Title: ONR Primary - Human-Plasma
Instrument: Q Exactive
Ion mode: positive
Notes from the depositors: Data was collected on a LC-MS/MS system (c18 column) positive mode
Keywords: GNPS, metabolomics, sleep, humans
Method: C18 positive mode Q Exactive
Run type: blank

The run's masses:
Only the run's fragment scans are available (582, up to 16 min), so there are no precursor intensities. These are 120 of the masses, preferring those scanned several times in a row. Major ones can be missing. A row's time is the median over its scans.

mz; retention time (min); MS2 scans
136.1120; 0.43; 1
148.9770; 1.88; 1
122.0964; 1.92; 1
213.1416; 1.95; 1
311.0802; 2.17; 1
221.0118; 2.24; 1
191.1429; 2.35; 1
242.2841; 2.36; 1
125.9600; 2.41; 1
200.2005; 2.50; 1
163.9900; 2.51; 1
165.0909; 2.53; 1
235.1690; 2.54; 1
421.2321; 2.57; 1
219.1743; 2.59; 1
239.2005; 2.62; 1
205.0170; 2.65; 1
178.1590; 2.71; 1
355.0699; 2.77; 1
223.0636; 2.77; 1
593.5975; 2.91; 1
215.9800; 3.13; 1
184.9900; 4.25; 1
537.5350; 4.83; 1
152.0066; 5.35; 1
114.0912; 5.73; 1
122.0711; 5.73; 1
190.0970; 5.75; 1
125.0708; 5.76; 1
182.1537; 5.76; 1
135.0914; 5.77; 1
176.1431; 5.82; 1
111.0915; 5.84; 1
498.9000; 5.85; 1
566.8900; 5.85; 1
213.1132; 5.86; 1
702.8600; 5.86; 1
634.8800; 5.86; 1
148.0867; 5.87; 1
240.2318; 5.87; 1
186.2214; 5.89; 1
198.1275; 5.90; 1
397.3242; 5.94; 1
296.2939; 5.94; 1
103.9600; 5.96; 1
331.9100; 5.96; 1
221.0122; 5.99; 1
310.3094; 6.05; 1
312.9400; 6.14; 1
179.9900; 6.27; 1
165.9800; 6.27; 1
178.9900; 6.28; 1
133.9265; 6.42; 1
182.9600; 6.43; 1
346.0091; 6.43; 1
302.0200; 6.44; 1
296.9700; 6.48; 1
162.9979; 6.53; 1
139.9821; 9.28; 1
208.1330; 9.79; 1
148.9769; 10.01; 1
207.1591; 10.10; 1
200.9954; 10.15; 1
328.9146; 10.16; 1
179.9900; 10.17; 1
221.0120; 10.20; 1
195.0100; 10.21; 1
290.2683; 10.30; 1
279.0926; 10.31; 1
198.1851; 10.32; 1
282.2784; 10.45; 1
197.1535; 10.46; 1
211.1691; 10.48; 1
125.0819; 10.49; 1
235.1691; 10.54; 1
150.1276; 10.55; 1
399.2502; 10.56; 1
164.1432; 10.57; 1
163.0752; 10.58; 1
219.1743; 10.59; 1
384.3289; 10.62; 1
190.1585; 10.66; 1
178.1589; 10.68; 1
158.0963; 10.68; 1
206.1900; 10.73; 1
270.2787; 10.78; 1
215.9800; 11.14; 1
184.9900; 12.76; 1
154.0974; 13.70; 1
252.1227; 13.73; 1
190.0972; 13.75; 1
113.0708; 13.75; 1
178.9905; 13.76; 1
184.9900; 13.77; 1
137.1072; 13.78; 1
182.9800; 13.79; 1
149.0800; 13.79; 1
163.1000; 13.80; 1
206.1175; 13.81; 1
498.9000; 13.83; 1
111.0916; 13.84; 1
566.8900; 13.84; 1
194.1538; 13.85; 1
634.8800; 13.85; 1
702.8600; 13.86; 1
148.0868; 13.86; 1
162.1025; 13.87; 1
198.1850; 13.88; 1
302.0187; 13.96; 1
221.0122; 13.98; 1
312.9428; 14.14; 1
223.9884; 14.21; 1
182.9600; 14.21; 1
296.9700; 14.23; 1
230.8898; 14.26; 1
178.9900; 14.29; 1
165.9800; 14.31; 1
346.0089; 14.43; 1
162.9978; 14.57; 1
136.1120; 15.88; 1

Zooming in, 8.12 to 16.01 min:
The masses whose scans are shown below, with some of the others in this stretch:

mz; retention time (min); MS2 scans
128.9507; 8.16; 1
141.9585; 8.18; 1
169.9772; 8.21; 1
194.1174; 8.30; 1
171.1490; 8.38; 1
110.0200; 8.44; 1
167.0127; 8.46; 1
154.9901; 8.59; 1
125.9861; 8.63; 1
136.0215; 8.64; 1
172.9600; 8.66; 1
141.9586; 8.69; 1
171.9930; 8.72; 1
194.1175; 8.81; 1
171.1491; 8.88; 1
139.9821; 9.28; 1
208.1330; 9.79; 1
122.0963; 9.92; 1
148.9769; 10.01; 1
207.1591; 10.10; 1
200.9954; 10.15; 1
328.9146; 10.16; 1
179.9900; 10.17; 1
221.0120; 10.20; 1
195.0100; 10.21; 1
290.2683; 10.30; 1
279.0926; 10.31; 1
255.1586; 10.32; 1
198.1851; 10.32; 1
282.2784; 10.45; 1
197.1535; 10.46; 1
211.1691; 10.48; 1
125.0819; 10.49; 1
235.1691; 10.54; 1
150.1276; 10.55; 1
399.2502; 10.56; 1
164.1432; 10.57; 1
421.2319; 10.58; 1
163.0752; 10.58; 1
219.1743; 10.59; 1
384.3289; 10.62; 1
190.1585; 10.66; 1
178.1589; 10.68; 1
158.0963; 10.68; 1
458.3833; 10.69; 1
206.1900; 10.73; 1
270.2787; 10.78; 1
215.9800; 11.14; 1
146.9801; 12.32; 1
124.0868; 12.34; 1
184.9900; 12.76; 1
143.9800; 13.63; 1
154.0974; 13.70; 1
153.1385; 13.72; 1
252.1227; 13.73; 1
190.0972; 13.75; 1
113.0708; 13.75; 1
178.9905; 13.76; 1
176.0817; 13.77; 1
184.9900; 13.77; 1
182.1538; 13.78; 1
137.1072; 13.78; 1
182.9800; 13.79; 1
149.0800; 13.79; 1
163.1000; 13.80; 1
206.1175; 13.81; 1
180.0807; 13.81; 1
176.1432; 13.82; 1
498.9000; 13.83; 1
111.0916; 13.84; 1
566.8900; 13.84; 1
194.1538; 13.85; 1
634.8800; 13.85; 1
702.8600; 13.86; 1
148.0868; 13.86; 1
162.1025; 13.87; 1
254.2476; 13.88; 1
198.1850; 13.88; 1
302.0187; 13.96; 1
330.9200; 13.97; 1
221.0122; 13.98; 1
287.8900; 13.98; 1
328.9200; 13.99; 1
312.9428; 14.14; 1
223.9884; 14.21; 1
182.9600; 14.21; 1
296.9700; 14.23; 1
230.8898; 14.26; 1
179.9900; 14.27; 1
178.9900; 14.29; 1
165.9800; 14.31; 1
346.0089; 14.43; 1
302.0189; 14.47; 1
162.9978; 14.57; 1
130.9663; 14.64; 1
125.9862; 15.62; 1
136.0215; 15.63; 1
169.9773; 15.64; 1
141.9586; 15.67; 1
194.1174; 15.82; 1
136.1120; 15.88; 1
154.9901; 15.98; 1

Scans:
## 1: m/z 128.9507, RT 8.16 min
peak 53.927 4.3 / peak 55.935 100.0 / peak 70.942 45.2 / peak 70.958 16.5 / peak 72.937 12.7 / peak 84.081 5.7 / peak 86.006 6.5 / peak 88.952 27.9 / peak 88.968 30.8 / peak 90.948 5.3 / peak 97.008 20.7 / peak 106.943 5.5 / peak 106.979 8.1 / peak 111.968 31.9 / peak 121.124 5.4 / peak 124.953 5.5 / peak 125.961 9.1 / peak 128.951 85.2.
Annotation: Likely inorganic or metal-containing ion.

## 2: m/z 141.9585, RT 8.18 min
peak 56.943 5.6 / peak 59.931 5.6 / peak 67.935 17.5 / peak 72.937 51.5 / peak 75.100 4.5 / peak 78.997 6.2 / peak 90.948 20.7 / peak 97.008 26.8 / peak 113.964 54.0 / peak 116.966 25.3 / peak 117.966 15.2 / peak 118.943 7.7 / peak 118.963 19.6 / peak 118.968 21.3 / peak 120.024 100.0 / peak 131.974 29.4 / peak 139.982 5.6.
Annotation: Likely inorganic or metal-containing ion.

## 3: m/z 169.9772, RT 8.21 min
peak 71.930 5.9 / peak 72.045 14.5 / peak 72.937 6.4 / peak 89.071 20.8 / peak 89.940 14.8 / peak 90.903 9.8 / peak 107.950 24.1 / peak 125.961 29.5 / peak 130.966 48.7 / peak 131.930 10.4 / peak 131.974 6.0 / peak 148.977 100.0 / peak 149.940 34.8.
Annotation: Likely inorganic or metal-containing ion.

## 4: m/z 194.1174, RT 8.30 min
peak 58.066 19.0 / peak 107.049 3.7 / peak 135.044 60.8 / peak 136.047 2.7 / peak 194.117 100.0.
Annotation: [M]+ of C11H16NO2; a weak lead is (4-carboxyphenyl)methyl-trimethylazanium, C[N+](C)(C)Cc1ccc(C(=O)O)cc1 or something close to it.
Fragment ions: 194.117: precursor; 135.044: C8H7O2+ loss of C3H9N; 107.049: C7H7O+ loss of C4H9NO; 58.066: C3H8N+
Chance of each structure for C11H16NO2 [M]+: (4-carboxyphenyl)methyl-trimethylazanium, C[N+](C)(C)Cc1ccc(C(=O)O)cc1 35%; (3-carboxyphenyl)methyl-trimethylazanium, C[N+](C)(C)Cc1cccc(C(=O)O)c1 6%; something else 59%

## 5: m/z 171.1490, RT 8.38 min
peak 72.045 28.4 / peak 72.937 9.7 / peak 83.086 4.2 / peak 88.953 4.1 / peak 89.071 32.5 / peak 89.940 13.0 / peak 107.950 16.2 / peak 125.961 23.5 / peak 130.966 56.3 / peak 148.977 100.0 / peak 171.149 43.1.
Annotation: Tentative composition C9H19N2O+. Much of the strong signal is not assigned to this ion.

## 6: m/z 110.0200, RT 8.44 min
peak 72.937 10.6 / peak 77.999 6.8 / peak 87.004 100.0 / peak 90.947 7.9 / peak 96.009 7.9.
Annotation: Likely inorganic or metal-containing ion. This scan alone may not settle the call.

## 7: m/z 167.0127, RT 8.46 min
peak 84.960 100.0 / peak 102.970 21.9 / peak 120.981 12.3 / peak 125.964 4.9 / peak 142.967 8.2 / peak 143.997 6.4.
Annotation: Likely inorganic or metal-containing ion.

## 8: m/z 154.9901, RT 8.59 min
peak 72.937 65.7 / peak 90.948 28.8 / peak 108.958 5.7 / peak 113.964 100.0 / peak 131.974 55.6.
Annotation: Likely inorganic or metal-containing ion.

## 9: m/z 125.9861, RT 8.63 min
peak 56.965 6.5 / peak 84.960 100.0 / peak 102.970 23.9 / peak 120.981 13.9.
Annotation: Reads as calcium adduct ion (CaC3H4NO2+).

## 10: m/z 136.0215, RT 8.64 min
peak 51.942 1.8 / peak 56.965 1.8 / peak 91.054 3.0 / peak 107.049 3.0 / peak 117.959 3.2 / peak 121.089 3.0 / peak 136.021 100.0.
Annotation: Likely inorganic or metal-containing ion. This scan alone may not settle the call.

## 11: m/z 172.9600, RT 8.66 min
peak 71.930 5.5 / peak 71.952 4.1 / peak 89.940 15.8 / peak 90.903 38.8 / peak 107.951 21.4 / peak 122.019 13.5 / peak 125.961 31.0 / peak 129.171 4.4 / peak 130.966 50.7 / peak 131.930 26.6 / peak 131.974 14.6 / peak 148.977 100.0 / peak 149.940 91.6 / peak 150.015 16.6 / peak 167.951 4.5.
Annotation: Likely inorganic or metal-containing ion.

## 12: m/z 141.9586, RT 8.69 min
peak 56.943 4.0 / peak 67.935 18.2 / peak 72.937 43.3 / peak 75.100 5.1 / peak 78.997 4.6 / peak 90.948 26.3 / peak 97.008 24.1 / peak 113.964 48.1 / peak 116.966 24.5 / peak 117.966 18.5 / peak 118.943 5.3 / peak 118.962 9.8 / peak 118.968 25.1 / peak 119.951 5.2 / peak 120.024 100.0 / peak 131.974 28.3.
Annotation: Likely inorganic or metal-containing ion.

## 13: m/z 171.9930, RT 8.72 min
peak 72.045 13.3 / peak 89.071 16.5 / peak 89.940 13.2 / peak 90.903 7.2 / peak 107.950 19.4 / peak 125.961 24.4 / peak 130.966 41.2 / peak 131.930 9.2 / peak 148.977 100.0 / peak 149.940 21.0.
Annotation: Likely inorganic or metal-containing ion.

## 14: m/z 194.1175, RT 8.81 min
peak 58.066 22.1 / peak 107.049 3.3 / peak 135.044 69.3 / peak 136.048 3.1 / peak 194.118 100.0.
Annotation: [M]+ of C11H16NO2; a weak lead is (4-carboxyphenyl)methyl-trimethylazanium, C[N+](C)(C)Cc1ccc(C(=O)O)cc1 or something close to it.
Fragment ions: 194.118: precursor; 135.044: C8H7O2+ loss of C3H9N; 107.049: C7H7O+ loss of C4H9NO; 58.066: C3H8N+
Chance of each structure for C11H16NO2 [M]+: (4-carboxyphenyl)methyl-trimethylazanium, C[N+](C)(C)Cc1ccc(C(=O)O)cc1 35%; (3-carboxyphenyl)methyl-trimethylazanium, C[N+](C)(C)Cc1cccc(C(=O)O)c1 6%; something else 59%

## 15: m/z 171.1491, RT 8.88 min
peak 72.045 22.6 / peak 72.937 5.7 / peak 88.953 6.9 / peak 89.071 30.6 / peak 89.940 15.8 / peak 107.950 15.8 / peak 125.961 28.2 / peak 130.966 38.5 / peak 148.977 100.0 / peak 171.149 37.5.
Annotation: Tentative composition C9H19N2O+. Much of the strong signal is not assigned to this ion.

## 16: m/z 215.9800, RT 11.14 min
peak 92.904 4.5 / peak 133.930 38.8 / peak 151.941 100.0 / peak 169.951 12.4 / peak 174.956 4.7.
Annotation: Likely inorganic or metal-containing ion.

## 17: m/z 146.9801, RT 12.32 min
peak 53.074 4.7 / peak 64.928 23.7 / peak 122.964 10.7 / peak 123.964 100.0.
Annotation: Likely inorganic or metal-containing ion.

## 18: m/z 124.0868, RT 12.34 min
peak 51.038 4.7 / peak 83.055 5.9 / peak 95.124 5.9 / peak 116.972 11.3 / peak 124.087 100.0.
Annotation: Tentative composition C6H10N3+.

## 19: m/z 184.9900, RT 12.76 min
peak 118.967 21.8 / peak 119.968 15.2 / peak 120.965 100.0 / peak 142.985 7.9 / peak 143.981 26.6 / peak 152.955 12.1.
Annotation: Likely inorganic or metal-containing ion.

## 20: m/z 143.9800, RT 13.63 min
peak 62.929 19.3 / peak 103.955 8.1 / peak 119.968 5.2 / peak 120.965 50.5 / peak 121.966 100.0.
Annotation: Likely inorganic or metal-containing ion.

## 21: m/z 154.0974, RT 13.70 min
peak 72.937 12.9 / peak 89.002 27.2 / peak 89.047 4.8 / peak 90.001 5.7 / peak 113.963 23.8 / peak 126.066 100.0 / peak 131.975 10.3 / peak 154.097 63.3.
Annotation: Tentative composition C7H12N3O+. Another ion of the same compound would help confirm this.
Fragment ions: 154.097: precursor; 126.066: C5H8N3O+ loss of C2H4

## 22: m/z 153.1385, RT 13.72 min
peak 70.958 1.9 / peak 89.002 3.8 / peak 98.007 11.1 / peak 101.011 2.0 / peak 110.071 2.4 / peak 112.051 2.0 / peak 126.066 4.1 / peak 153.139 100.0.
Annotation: The ion is C9H17N2+. Another ion of the same compound would help confirm this.

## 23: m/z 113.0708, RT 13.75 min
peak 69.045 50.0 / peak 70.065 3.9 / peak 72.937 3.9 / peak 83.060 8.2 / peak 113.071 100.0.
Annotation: [M+H]+ of C5H8N2O; a weak lead is OCCn1ccnc1 or something close to it. Likely class: Azoles.
Fragment ions: 113.071: precursor; 83.060: C4H7N2+ loss of CH2O; 70.065: C4H8N+ loss of HNCO; 69.045: C3H5N2+ loss of C2H4O
Chance of each structure for C5H8N2O [M+H]+: OCCn1ccnc1 38%; something else 62%

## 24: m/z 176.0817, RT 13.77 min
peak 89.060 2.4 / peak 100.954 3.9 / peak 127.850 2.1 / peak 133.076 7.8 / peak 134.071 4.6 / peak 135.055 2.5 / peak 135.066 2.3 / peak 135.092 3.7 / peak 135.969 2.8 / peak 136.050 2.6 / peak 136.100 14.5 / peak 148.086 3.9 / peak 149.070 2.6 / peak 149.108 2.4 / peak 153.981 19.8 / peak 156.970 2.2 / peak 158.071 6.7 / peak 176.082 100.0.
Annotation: The ion is C9H10N3O+. This scan alone may not settle the call.

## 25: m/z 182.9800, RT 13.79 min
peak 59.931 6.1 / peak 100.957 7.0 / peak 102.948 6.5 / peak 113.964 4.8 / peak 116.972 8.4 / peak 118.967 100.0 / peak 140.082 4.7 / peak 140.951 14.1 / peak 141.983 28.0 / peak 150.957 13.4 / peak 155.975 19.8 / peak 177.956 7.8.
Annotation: Likely inorganic or metal-containing ion.

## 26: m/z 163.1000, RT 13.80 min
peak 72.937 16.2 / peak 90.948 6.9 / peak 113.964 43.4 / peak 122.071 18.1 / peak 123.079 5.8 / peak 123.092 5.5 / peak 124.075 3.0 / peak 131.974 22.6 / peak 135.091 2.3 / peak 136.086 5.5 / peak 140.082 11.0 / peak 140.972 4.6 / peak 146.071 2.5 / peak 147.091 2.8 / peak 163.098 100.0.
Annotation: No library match. Formula: undetermined.

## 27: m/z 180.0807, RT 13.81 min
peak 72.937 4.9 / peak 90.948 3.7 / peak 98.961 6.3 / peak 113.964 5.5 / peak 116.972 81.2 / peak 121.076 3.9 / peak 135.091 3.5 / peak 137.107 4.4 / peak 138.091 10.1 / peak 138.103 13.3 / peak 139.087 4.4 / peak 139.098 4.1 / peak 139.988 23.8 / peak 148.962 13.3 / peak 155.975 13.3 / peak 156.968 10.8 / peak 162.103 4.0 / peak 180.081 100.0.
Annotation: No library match. Formula: undetermined.

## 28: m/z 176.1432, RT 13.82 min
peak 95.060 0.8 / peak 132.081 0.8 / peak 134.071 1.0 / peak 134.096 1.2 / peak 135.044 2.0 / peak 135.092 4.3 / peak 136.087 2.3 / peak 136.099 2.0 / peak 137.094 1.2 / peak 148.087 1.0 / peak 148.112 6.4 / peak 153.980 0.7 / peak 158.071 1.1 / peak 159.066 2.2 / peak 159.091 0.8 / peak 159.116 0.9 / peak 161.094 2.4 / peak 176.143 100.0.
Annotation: Tentative composition C12H18N+.

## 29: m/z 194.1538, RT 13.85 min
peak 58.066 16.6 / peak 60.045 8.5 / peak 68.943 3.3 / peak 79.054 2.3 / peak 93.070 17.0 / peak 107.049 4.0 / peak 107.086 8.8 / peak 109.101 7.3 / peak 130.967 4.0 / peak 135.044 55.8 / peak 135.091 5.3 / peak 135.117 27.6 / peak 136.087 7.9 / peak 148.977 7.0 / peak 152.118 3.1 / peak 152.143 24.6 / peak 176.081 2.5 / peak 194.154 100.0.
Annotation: Ion C12H20NO+, likely [M+H]+ of C12H19NO; structure open.
Fragment ions: 194.154: precursor; 152.143: C10H18N+ loss of C2H2O; 135.117: C10H15+ loss of C2H5NO; 109.101: C8H13+ loss of C4H7NO; 107.086: C8H11+ loss of C4H9NO; 107.049: C7H7O+ loss of C5H13N; 93.070: C7H9+; 79.054: C6H7+; 60.045: C2H6NO+; 58.066: C3H8N+

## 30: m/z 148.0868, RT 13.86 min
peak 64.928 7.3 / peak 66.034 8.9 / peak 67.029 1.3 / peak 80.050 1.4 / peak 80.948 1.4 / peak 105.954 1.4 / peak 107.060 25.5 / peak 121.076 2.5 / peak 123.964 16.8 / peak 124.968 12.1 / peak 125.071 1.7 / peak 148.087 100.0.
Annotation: The ion is C8H10N3+.

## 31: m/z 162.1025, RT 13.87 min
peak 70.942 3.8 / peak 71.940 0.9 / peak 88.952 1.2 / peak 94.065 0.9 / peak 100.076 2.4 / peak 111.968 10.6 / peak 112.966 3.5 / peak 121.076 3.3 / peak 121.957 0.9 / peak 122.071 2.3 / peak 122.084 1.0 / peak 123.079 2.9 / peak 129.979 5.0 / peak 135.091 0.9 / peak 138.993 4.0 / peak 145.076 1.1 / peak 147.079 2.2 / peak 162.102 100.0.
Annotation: The ion is C9H12N3+. This scan alone may not settle the call.

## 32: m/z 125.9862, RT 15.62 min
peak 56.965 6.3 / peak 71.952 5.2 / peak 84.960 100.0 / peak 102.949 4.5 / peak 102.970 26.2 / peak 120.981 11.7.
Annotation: Reads as calcium adduct ion (CaC3H4NO2+).

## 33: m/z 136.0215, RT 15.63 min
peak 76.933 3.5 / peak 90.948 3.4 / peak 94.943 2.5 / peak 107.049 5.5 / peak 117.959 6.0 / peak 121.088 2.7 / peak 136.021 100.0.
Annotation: Likely inorganic or metal-containing ion.

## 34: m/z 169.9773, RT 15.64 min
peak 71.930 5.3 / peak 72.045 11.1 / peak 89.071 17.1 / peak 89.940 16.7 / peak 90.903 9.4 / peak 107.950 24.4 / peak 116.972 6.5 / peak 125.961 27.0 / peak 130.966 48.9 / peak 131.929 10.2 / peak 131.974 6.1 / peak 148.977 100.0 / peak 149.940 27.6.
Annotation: Likely inorganic or metal-containing ion.

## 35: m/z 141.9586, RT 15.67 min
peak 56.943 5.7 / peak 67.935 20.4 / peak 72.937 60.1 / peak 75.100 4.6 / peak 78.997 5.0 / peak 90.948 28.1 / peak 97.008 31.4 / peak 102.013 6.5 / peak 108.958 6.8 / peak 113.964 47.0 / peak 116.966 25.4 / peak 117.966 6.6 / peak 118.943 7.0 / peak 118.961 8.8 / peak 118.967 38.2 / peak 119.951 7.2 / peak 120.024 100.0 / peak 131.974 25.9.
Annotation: Likely inorganic or metal-containing ion.

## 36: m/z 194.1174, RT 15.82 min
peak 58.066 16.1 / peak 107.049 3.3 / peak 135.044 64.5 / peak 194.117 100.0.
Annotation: [M]+ of C11H16NO2; a weak lead is (4-carboxyphenyl)methyl-trimethylazanium, C[N+](C)(C)Cc1ccc(C(=O)O)cc1 or something close to it.
Fragment ions: 194.117: precursor; 135.044: C8H7O2+ loss of C3H9N; 107.049: C7H7O+ loss of C4H9NO; 58.066: C3H8N+
Chance of each structure for C11H16NO2 [M]+: (4-carboxyphenyl)methyl-trimethylazanium, C[N+](C)(C)Cc1ccc(C(=O)O)cc1 35%; (3-carboxyphenyl)methyl-trimethylazanium, C[N+](C)(C)Cc1cccc(C(=O)O)c1 6%; something else 59%

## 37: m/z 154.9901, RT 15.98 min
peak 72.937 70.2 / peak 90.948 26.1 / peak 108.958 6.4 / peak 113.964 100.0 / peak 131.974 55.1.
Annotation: Likely inorganic or metal-containing ion.

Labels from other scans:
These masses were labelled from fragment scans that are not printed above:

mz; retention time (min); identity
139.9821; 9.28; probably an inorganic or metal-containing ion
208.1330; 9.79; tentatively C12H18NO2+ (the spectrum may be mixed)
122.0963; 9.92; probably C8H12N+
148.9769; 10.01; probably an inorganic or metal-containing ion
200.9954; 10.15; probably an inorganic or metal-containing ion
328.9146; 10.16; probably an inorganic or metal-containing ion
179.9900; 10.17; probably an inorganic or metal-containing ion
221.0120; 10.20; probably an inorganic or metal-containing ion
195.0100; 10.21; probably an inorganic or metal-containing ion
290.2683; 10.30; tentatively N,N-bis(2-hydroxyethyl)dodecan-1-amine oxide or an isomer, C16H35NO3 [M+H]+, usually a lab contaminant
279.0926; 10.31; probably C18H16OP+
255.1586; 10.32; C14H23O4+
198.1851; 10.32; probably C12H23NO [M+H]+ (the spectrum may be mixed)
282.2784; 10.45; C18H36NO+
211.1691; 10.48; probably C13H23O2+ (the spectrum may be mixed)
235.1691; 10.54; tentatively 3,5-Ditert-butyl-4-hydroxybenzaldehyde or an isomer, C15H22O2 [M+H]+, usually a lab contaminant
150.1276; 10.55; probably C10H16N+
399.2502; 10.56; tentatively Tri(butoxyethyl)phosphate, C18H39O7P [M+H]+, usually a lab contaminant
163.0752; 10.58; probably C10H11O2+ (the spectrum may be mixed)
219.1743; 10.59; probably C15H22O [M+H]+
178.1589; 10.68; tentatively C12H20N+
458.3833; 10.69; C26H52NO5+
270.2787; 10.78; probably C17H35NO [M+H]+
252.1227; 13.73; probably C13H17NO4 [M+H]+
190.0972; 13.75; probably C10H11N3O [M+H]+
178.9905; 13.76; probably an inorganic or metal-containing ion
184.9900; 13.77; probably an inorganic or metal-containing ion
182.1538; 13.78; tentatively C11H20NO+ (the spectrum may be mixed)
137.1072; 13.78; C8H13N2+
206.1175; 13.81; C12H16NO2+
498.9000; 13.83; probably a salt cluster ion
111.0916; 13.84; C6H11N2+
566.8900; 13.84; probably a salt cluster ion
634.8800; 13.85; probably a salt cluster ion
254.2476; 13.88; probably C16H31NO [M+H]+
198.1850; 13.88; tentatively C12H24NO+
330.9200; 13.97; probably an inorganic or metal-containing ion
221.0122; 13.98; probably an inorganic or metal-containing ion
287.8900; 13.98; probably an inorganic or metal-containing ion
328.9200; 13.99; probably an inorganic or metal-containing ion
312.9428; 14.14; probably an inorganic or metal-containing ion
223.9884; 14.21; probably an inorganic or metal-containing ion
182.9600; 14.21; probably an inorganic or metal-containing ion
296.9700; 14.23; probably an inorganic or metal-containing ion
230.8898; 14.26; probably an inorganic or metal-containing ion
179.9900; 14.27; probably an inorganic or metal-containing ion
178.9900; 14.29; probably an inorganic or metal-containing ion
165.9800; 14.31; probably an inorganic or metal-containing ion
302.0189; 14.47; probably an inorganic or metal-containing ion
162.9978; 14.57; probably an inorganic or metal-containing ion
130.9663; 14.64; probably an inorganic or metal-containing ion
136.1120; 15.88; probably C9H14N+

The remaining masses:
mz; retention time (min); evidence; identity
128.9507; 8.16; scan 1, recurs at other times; probably an inorganic or metal-containing ion (perhaps background, or a peak's tail)
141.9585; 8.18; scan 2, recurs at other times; probably an inorganic or metal-containing ion (perhaps background, or a peak's tail)
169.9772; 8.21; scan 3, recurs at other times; probably an inorganic or metal-containing ion (perhaps background, or a peak's tail)
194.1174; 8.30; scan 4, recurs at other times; tentatively (4-carboxyphenyl)methyl-trimethylazanium or an isomer, C11H16NO2 [M]+, usually a lab contaminant (perhaps background, or a peak's tail)
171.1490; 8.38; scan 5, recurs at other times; tentatively C9H19N2O+ (the spectrum may be mixed) (perhaps background, or a peak's tail)
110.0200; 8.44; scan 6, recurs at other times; probably an inorganic or metal-containing ion (perhaps background, or a peak's tail)
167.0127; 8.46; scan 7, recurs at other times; probably an inorganic or metal-containing ion (perhaps background, or a peak's tail)
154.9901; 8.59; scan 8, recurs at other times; probably an inorganic or metal-containing ion (perhaps background, or a peak's tail)
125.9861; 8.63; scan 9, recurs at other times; probably a calcium adduct ion (perhaps background, or a peak's tail)
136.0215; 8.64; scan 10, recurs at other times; probably an inorganic or metal-containing ion (perhaps background, or a peak's tail)
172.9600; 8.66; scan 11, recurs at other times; probably an inorganic or metal-containing ion (perhaps background, or a peak's tail)
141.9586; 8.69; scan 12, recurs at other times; probably an inorganic or metal-containing ion (perhaps background, or a peak's tail)
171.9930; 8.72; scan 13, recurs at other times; probably an inorganic or metal-containing ion (perhaps background, or a peak's tail)
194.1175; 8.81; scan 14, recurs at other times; tentatively (4-carboxyphenyl)methyl-trimethylazanium or an isomer, C11H16NO2 [M]+, usually a lab contaminant (perhaps background, or a peak's tail)
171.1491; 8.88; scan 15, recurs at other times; tentatively C9H19N2O+ (the spectrum may be mixed) (perhaps background, or a peak's tail)
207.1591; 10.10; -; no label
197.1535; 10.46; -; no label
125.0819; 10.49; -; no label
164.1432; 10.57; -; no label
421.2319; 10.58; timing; probably [M+Na]+ of the molecule that gives 399.2502 (tentatively Tri(butoxyethyl)phosphate), usually a lab contaminant
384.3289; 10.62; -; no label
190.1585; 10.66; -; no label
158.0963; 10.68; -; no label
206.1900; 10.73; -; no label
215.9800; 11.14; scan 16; probably an inorganic or metal-containing ion
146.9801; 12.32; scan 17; probably an inorganic or metal-containing ion
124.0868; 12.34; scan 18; tentatively C6H10N3+
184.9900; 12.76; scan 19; probably an inorganic or metal-containing ion
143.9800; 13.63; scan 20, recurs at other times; probably an inorganic or metal-containing ion (perhaps background, or a peak's tail)
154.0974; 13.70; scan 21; tentatively C7H12N3O+
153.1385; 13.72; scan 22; probably C9H17N2+
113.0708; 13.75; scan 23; tentatively OCCn1ccnc1 or an isomer, C5H8N2O [M+H]+
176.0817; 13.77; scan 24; probably C9H10N3O+
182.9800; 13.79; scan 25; probably an inorganic or metal-containing ion
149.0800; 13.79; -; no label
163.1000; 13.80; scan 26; no label
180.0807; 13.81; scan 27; no label
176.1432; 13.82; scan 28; tentatively C12H18N+
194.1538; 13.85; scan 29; probably C12H19NO [M+H]+
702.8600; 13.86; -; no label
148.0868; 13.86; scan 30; probably C8H10N3+
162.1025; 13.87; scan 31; probably C9H12N3+
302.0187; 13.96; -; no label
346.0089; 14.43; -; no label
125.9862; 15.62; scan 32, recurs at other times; probably a calcium adduct ion (perhaps background, or a peak's tail)
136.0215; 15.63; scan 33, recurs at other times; probably an inorganic or metal-containing ion (perhaps background, or a peak's tail)
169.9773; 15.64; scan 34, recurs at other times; probably an inorganic or metal-containing ion (perhaps background, or a peak's tail)
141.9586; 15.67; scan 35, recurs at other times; probably an inorganic or metal-containing ion (perhaps background, or a peak's tail)
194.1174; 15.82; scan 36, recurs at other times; tentatively (4-carboxyphenyl)methyl-trimethylazanium or an isomer, C11H16NO2 [M]+, usually a lab contaminant (perhaps background, or a peak's tail)
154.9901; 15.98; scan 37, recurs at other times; probably an inorganic or metal-containing ion (perhaps background, or a peak's tail)

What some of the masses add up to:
- At 10.56 min, 2 masses probably come from one molecule, tentatively Tri(butoxyethyl)phosphate (C18H39O7P), usually a lab contaminant: 399.2502 [M+H]+ and 421.2319 [M+Na]+.